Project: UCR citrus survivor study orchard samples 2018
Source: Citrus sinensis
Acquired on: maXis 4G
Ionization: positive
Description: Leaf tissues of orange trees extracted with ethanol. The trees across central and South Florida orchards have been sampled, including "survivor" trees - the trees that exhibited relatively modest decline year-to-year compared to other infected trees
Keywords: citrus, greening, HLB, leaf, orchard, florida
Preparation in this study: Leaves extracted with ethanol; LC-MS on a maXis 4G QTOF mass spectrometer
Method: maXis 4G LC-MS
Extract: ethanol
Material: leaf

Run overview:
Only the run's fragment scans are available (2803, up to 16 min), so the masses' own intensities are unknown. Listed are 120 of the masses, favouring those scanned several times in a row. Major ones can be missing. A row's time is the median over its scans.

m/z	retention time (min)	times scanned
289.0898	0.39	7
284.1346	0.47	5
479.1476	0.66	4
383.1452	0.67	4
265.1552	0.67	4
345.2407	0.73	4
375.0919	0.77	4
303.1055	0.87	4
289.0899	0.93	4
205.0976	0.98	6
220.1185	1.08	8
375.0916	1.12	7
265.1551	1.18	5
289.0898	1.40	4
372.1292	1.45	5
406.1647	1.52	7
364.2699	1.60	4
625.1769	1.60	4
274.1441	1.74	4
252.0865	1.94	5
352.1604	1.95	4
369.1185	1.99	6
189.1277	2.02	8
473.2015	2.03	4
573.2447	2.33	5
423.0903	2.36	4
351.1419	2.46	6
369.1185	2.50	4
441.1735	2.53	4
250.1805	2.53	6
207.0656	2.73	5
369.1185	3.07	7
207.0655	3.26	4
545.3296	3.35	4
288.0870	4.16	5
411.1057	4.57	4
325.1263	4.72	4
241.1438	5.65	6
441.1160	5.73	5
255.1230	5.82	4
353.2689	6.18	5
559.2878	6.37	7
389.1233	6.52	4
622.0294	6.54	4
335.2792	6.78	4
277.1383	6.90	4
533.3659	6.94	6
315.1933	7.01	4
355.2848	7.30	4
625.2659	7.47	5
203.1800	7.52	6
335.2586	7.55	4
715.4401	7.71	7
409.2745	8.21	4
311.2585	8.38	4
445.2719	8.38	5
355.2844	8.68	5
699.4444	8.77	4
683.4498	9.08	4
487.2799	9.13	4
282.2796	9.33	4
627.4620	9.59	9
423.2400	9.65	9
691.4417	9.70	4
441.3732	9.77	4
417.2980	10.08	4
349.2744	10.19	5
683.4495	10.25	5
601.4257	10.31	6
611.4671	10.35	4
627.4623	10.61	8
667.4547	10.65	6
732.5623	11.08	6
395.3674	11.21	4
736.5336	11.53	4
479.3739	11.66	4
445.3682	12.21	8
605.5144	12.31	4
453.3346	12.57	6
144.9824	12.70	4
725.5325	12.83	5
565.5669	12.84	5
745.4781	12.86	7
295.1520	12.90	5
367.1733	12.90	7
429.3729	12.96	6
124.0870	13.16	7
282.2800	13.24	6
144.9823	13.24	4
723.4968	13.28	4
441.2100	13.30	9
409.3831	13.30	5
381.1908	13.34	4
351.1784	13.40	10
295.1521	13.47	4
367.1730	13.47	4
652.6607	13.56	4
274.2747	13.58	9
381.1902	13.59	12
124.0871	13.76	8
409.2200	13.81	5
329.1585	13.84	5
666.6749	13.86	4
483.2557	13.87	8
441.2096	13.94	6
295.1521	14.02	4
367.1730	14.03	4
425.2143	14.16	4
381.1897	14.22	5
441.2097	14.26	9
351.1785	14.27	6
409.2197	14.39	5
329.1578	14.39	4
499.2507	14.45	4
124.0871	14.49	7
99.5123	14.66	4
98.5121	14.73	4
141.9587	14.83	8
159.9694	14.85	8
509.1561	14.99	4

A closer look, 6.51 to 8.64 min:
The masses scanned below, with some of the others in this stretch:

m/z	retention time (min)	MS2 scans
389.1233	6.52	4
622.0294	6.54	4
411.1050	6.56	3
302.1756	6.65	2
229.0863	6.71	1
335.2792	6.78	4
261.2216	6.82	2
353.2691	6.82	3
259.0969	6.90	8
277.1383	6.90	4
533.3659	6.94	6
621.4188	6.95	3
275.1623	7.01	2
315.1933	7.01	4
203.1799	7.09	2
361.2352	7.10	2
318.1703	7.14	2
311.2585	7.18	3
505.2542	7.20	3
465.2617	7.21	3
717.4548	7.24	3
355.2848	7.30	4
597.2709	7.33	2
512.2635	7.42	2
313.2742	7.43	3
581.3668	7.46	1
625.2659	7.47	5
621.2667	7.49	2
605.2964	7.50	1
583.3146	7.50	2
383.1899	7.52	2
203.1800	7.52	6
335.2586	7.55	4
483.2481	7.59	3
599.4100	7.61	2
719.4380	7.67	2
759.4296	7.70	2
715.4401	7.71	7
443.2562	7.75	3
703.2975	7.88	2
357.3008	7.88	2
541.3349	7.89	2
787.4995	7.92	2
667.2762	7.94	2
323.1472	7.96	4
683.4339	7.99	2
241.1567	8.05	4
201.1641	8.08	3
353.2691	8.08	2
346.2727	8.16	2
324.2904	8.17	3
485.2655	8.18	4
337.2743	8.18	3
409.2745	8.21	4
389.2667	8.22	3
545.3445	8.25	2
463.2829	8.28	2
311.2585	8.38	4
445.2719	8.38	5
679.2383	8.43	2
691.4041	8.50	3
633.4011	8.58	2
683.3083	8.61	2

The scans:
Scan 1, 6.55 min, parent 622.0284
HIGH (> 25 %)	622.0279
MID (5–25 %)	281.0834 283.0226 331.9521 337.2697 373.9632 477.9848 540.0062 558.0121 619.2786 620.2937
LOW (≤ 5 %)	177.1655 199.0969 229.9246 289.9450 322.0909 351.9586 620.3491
Losses from the precursor: CH2O2 + H2O to 558.0121.

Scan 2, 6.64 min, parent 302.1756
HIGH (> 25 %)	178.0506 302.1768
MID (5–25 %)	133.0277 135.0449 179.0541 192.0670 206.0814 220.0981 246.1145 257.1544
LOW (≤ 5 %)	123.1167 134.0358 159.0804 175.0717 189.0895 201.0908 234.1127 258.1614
Ion C18H24NO3+, likely [M+H]+ of C18H23NO3; structure open.
Peak formulas, by exact mass: 302.1768 precursor | 257.1544 C17H21O2+ loss of CH3NO | 234.1127 C13H16NO3+ loss of C5H8 | 220.0981 C12H14NO3+ loss of C6H10 | 206.0814 C11H12NO3+ loss of C7H12 | 201.0908 C13H13O2+ loss of C5H11NO | 178.0506 C9H8NO3+ loss of C9H16 | 135.0449 C8H7O2+ loss of C10H17NO | 133.0277 C8H5O2+ loss of C10H19NO

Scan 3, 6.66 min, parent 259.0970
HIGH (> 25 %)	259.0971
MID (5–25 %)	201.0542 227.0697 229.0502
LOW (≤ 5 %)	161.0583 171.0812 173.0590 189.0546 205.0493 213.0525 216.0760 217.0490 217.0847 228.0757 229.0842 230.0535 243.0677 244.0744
Ion C15H15O4+, likely [M+H]+ of C15H14O4; structure open.
Candidates for C15H14O4 [M+H]+, with the chance of each: 24% Xanthoxyletin, COc1c2c(cc3oc(=O)ccc13)OC(C)(C)C=C2 | 7% 5-Methoxyseselin, COc1cc2c(c3oc(=O)ccc13)C=CC(C)(C)O2 | 69% something else
Peak formulas, by exact mass: 259.0971 precursor | 229.0502 C13H9O4+ loss of C2H6 | 227.0697 C14H11O3+ loss of CH4O | 217.0490 C12H9O4+ loss of C3H6 | 205.0493 C11H9O4+ loss of C4H6 | 201.0542 C12H9O3+ loss of C3H6O | 189.0546 C11H9O3+ loss of C4H6O | 173.0590 C11H9O2+ loss of C4H6O2 | 171.0812 C12H11O+ loss of C3H4O3

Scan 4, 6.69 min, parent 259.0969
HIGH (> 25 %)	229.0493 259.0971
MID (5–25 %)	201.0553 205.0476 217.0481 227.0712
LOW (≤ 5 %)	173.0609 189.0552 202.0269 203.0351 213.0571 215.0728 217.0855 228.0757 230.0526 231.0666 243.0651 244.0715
Ion C15H15O4+, likely [M+H]+ of C15H14O4; structure open.
Candidates for C15H14O4 [M+H]+, with the chance of each: 24% Xanthoxyletin, COc1c2c(cc3oc(=O)ccc13)OC(C)(C)C=C2 | 7% 5-Methoxyseselin, COc1cc2c(c3oc(=O)ccc13)C=CC(C)(C)O2 | 69% something else
Peak formulas, by exact mass: 259.0971 precursor | 243.0651 C14H11O4+ loss of CH4 | 229.0493 C13H9O4+ loss of C2H6 | 227.0712 C14H11O3+ loss of CH4O | 217.0855 C13H13O3+ loss of C2H2O | 203.0351 C11H7O4+ loss of C4H8 | 201.0553 C12H9O3+ loss of C3H6O | 189.0552 C11H9O3+ loss of C4H6O | 173.0609 C11H9O2+ loss of C4H6O2

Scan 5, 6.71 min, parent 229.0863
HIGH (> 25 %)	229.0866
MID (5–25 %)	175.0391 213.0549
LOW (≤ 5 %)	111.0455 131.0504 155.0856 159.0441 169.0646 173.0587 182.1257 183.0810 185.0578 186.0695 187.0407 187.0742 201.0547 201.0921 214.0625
Ion C14H13O3+, likely [M+H]+ of C14H12O3; structure open.
Candidates for C14H12O3 [M+H]+, with the chance of each: 19% Seselin, CC1(C)C=Cc2c(ccc3ccc(=O)oc23)O1 | 11% Xanthyletin, CC1(C)C=Cc2cc3ccc(=O)oc3cc2O1 | 70% something else
Peak formulas, by exact mass: 229.0866 precursor | 214.0625 C13H10O3+• | 213.0549 C13H9O3+ loss of CH4 | 201.0921 C13H13O2+ loss of CO | 201.0547 C12H9O3+ loss of C2H4 | 183.0810 C13H11O+ loss of CH2O2 | 175.0391 C10H7O3+ loss of C4H6 | 169.0646 C12H9O+ loss of C2H4O2 | 159.0441 C10H7O2+ loss of C4H6O | 155.0856 C12H11+ loss of C2H2O3

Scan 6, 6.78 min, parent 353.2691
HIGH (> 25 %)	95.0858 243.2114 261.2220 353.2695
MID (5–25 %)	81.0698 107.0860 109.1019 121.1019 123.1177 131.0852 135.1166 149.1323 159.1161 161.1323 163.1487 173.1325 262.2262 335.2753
Composition C21H37O4+; not identified further. Class: Fatty Acyls.
Peak formulas, by exact mass: 353.2695 precursor | 261.2220 C18H29O+ loss of C3H8O3 | 243.2114 C18H27+ | 173.1325 C13H17+ | 163.1487 C12H19+ loss of C9H18O4 | 161.1323 C12H17+ loss of C9H20O4 | 159.1161 C12H15+ | 149.1323 C11H17+ | 135.1166 C10H15+ | 131.0852 C10H11+ | 123.1177 C9H15+ | 121.1019 C9H13+ | 109.1019 C8H13+ | 107.0860 C8H11+ | 95.0858 C7H11+ | 81.0698 C6H9+

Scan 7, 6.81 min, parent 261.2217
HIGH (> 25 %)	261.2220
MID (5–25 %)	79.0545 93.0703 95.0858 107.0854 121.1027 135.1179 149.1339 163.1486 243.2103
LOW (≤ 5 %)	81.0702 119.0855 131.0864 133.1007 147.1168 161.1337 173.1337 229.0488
Composition C18H29O+; not identified further. May be an in-source fragment.
Peak formulas, by exact mass: 261.2220 precursor | 243.2103 C18H27+ loss of H2O | 163.1486 C12H19+ loss of C6H10O | 147.1168 C11H15+ loss of C7H14O | 135.1179 C10H15+ loss of C8H14O | 133.1007 C10H13+ loss of C8H16O | 131.0864 C10H11+ loss of C8H18O | 119.0855 C9H11+ loss of C9H18O | 107.0854 C8H11+ loss of C10H18O | 95.0858 C7H11+ loss of C11H18O | 93.0703 C7H9+ loss of C11H20O | 81.0702 C6H9+ loss of C12H20O | 79.0545 C6H7+ loss of C12H22O

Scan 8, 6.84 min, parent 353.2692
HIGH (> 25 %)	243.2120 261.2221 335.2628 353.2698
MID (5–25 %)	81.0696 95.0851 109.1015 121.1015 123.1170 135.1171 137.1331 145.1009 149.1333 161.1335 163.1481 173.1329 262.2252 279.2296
Composition C21H37O4+; not identified further. Class: Fatty Acyls.
Peak formulas, by exact mass: 353.2698 precursor | 261.2221 C18H29O+ loss of C3H8O3 | 243.2120 C18H27+ | 173.1329 C13H17+ | 163.1481 C12H19+ loss of C9H18O4 | 161.1335 C12H17+ loss of C9H20O4 | 149.1333 C11H17+ | 145.1009 C11H13+ | 137.1331 C10H17+ | 135.1171 C10H15+ | 123.1170 C9H15+ | 121.1015 C9H13+ | 109.1015 C8H13+ | 95.0851 C7H11+ | 81.0696 C6H9+

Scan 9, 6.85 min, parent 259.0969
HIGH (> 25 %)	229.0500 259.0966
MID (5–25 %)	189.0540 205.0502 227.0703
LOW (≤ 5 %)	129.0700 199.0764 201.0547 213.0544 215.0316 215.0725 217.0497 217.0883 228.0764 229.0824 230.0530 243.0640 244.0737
Composition C15H15O4+; not identified further. Class: Coumarins and derivatives.
Peak formulas, by exact mass: 259.0966 precursor | 244.0737 C14H12O4+• | 229.0500 C13H9O4+ loss of C2H6 | 227.0703 C14H11O3+ loss of CH4O | 217.0497 C12H9O4+ loss of C3H6 | 213.0544 C13H9O3+ loss of C2H6O | 205.0502 C11H9O4+ loss of C4H6 | 201.0547 C12H9O3+ loss of C3H6O | 199.0764 C13H11O2+ loss of C2H4O2 | 189.0540 C11H9O3+ loss of C4H6O | 129.0700 C10H9+ loss of C5H6O4

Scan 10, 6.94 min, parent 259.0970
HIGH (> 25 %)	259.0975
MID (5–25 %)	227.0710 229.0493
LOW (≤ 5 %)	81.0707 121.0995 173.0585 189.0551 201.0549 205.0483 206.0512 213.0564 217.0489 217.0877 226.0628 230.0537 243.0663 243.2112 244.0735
Composition C15H15O4+; not identified further. Class: Coumarins and derivatives.
Peak formulas, by exact mass: 259.0975 precursor | 243.0663 C14H11O4+ loss of CH4 | 229.0493 C13H9O4+ loss of C2H6 | 227.0710 C14H11O3+ loss of CH4O | 217.0489 C12H9O4+ loss of C3H6 | 201.0549 C12H9O3+ loss of C3H6O | 189.0551 C11H9O3+ loss of C4H6O | 81.0707 C6H9+ loss of C9H6O4

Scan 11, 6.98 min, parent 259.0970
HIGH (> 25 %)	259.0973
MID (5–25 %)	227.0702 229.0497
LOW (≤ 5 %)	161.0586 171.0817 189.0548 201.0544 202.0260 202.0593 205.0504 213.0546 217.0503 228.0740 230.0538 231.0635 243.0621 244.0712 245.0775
Ion C15H15O4+, likely [M+H]+ of C15H14O4; structure open. Class: Coumarins and derivatives.
Candidates for C15H14O4 [M+H]+, with the chance of each: 24% Xanthoxyletin, COc1c2c(cc3oc(=O)ccc13)OC(C)(C)C=C2 | 7% 5-Methoxyseselin, COc1cc2c(c3oc(=O)ccc13)C=CC(C)(C)O2 | 69% something else
Peak formulas, by exact mass: 259.0973 precursor | 229.0497 C13H9O4+ loss of C2H6 | 227.0702 C14H11O3+ loss of CH4O | 217.0503 C12H9O4+ loss of C3H6 | 213.0546 C13H9O3+ loss of C2H6O | 205.0504 C11H9O4+ loss of C4H6 | 201.0544 C12H9O3+ loss of C3H6O | 189.0548 C11H9O3+ loss of C4H6O

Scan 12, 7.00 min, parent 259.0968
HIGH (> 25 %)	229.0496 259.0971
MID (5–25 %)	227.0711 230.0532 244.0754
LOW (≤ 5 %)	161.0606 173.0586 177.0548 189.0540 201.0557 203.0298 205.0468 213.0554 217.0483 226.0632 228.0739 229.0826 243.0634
Ion C15H15O4+, likely [M+H]+ of C15H14O4; structure open.
Candidates for C15H14O4 [M+H]+, with the chance of each: 24% Xanthoxyletin, COc1c2c(cc3oc(=O)ccc13)OC(C)(C)C=C2 | 7% 5-Methoxyseselin, COc1cc2c(c3oc(=O)ccc13)C=CC(C)(C)O2 | 69% something else
Peak formulas, by exact mass: 259.0971 precursor | 229.0496 C13H9O4+ loss of C2H6 | 227.0711 C14H11O3+ loss of CH4O | 213.0554 C13H9O3+ loss of C2H6O | 201.0557 C12H9O3+ loss of C3H6O | 189.0540 C11H9O3+ loss of C4H6O | 177.0548 C10H9O3+ loss of C5H6O | 161.0606 C10H9O2+ loss of C5H6O2

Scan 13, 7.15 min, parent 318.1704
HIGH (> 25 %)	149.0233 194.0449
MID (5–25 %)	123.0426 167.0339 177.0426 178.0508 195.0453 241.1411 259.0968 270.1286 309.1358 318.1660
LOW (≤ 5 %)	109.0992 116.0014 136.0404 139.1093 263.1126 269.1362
Composition C18H24NO4+; not identified further.
Peak formulas, by exact mass: 259.0968 C15H15O4+ loss of C3H9N | 194.0449 C9H8NO4+ loss of C9H16 | 178.0508 C9H8NO3+ loss of C9H16O | 177.0426 C9H7NO3+• | 167.0339 C8H7O4+ loss of C10H17N | 149.0233 C8H5O3+ loss of C10H19NO | 136.0404 C7H6NO2+ loss of C11H18O2

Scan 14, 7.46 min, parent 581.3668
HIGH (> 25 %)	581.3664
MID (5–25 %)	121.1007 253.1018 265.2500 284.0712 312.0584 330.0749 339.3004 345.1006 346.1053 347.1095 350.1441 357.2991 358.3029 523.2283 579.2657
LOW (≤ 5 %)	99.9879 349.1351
Low-mass fragments fit 121.1007 C9H13+.

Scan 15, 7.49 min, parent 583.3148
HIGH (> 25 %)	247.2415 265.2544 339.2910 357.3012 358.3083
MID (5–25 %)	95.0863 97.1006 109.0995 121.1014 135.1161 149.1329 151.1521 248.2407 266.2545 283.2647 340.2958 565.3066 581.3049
A weak lead: SQMG 18:1, C27H50O11S, [M+H]+.
Peak formulas, by exact mass: 565.3066 C27H49O10S+ loss of H2O | 357.3012 C21H41O4+ | 339.2910 C21H39O3+ | 247.2415 C18H31+ | 149.1329 C11H17+ | 135.1161 C10H15+ | 121.1014 C9H13+ | 97.1006 C7H13+ | 95.0863 C7H11+

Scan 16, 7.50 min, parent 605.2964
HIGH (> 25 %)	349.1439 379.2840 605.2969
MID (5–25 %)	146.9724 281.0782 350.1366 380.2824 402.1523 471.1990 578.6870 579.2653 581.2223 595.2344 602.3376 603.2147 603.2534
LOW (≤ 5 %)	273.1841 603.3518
Appears at about the same time as scan 15, and together they fit one molecule, C27H50O11S, as [M+H]+ there and [M+Na]+ here. A weak lead: SQMG 18:1, C27H50O11S, [M+Na]+. This ion alone may not settle the call.
Peak formulas, by exact mass: 605.2969 precursor | 379.2840 C23H39O4+ | 146.9724 C2H4NaO4S+

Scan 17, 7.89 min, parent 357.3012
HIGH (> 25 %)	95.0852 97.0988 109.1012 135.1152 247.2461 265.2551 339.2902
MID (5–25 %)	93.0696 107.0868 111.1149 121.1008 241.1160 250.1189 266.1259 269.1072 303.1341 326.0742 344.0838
Composition C21H41O4+; not identified further.

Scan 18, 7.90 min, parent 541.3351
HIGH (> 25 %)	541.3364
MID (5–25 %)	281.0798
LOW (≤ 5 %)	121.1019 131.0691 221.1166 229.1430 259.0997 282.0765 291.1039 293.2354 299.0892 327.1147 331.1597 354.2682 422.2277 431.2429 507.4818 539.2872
Low-mass fragments fit 121.1019 C9H13+.

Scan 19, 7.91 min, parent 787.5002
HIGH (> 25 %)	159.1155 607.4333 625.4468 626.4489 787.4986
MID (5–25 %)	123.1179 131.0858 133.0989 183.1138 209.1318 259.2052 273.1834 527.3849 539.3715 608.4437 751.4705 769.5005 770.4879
Losses from the precursor: C6H10O5 to 625.4468. Low-mass fragments fit 131.0858 C10H11+.

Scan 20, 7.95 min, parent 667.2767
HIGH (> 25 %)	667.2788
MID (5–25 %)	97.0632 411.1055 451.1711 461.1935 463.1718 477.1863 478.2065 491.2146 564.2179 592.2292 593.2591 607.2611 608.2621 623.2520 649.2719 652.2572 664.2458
Tentative composition C37H39N4O8+. A better scan would help confirm this.
Peak formulas, by exact mass: 667.2788 precursor | 623.2520 C35H35N4O7+ loss of C2H4O | 608.2621 C35H36N4O6+• | 564.2179 C36H28N4O3+• | 491.2146 C23H31N4O8+ loss of C14H8 | 478.2065 C22H30N4O8+• | 477.1863 C35H25O2+ | 461.1935 C23H29N2O8+ | 411.1055 C20H17N3O7+•

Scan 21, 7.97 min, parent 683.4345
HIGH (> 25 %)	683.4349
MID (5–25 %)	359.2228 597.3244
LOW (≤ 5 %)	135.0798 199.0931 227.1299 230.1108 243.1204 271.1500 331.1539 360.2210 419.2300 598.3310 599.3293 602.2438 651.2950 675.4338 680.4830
Tentative composition C37H63O11+. A better scan would help confirm this.

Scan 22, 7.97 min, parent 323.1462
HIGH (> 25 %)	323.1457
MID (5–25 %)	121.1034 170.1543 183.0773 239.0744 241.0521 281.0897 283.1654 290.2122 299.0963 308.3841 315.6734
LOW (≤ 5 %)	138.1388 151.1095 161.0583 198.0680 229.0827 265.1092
Tentative composition C15H24NaO6+. The call may need more than this one scan.

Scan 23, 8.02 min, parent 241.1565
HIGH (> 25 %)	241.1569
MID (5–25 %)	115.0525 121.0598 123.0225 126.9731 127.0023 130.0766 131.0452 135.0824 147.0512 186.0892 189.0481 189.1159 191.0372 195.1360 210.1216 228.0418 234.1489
Composition C15H22NaO+; not identified further. This ion alone may not settle the call.

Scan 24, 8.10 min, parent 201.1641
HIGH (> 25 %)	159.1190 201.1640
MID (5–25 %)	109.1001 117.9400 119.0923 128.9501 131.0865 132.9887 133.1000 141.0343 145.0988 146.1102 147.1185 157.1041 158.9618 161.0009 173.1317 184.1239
Tentative composition C15H21+.

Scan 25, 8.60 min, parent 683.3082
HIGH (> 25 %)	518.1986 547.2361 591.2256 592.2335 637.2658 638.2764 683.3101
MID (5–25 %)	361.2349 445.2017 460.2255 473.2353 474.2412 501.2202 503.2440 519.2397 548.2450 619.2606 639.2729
Losses from the precursor: C2H6O to 637.2658, C6H12O6 to 503.2440.

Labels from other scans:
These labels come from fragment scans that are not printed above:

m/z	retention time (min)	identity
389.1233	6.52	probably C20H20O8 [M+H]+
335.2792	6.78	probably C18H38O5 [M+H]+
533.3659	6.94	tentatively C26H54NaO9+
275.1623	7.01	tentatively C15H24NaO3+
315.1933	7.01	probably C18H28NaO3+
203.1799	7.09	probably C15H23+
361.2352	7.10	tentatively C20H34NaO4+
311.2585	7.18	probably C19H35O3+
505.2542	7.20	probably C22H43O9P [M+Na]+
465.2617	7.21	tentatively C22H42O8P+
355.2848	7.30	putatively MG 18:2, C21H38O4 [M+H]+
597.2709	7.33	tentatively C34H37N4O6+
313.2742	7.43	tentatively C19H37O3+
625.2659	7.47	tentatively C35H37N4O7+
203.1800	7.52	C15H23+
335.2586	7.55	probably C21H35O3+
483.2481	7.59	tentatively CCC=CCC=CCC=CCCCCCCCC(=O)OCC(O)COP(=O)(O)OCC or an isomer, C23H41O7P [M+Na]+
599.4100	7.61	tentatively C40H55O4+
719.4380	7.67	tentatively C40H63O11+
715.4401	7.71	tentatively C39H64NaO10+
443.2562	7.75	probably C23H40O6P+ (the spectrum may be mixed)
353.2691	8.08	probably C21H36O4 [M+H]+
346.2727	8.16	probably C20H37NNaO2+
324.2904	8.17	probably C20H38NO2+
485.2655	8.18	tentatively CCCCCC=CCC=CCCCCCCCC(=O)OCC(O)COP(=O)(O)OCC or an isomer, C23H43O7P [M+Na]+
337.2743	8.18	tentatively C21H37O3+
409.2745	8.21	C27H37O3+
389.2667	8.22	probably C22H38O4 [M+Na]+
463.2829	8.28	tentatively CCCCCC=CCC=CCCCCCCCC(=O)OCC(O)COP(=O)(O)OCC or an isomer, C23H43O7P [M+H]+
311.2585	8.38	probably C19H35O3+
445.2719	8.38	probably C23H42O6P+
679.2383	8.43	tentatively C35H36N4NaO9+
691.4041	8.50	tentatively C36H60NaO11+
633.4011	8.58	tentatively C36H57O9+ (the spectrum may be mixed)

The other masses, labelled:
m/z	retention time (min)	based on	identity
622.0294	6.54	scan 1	unknown
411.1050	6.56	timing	probably [M+Na]+ of the molecule that gives 389.1233 (C20H20O8)
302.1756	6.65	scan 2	probably C18H23NO3 [M+H]+
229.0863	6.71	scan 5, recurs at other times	probably C14H12O3 [M+H]+ (perhaps background, or a peak's tail)
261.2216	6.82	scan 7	C18H29O+
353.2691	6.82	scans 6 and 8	C21H37O4+
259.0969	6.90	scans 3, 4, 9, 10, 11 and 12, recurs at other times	probably C15H14O4 [M+H]+ (perhaps background, or a peak's tail)
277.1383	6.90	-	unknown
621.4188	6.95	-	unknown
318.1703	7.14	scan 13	C18H24NO4+
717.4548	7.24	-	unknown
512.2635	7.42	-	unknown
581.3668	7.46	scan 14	unknown
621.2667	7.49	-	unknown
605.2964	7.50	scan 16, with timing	probably [M+Na]+ of the molecule that gives 583.3146 (tentatively SQMG 18:1)
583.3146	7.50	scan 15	tentatively SQMG 18:1, C27H50O11S [M+H]+
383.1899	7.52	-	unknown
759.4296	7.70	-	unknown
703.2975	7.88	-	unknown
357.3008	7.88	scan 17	probably C21H41O4+
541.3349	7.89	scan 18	unknown
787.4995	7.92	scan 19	unknown
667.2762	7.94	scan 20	tentatively C37H39N4O8+
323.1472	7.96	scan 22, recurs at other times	tentatively C15H24NaO6+ (perhaps background, or a peak's tail)
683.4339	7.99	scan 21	tentatively C37H63O11+
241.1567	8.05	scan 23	probably C15H22NaO+
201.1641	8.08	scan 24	tentatively C15H21+
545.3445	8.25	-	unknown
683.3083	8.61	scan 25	unknown

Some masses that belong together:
- At 6.52 min, 2 masses probably come from one molecule, C20H20O8: 389.1233 [M+H]+ and 411.1050 [M+Na]+.
- At 7.50 min, 2 masses probably come from one molecule, tentatively SQMG 18:1 (C27H50O11S): 583.3146 [M+H]+ and 605.2964 [M+Na]+.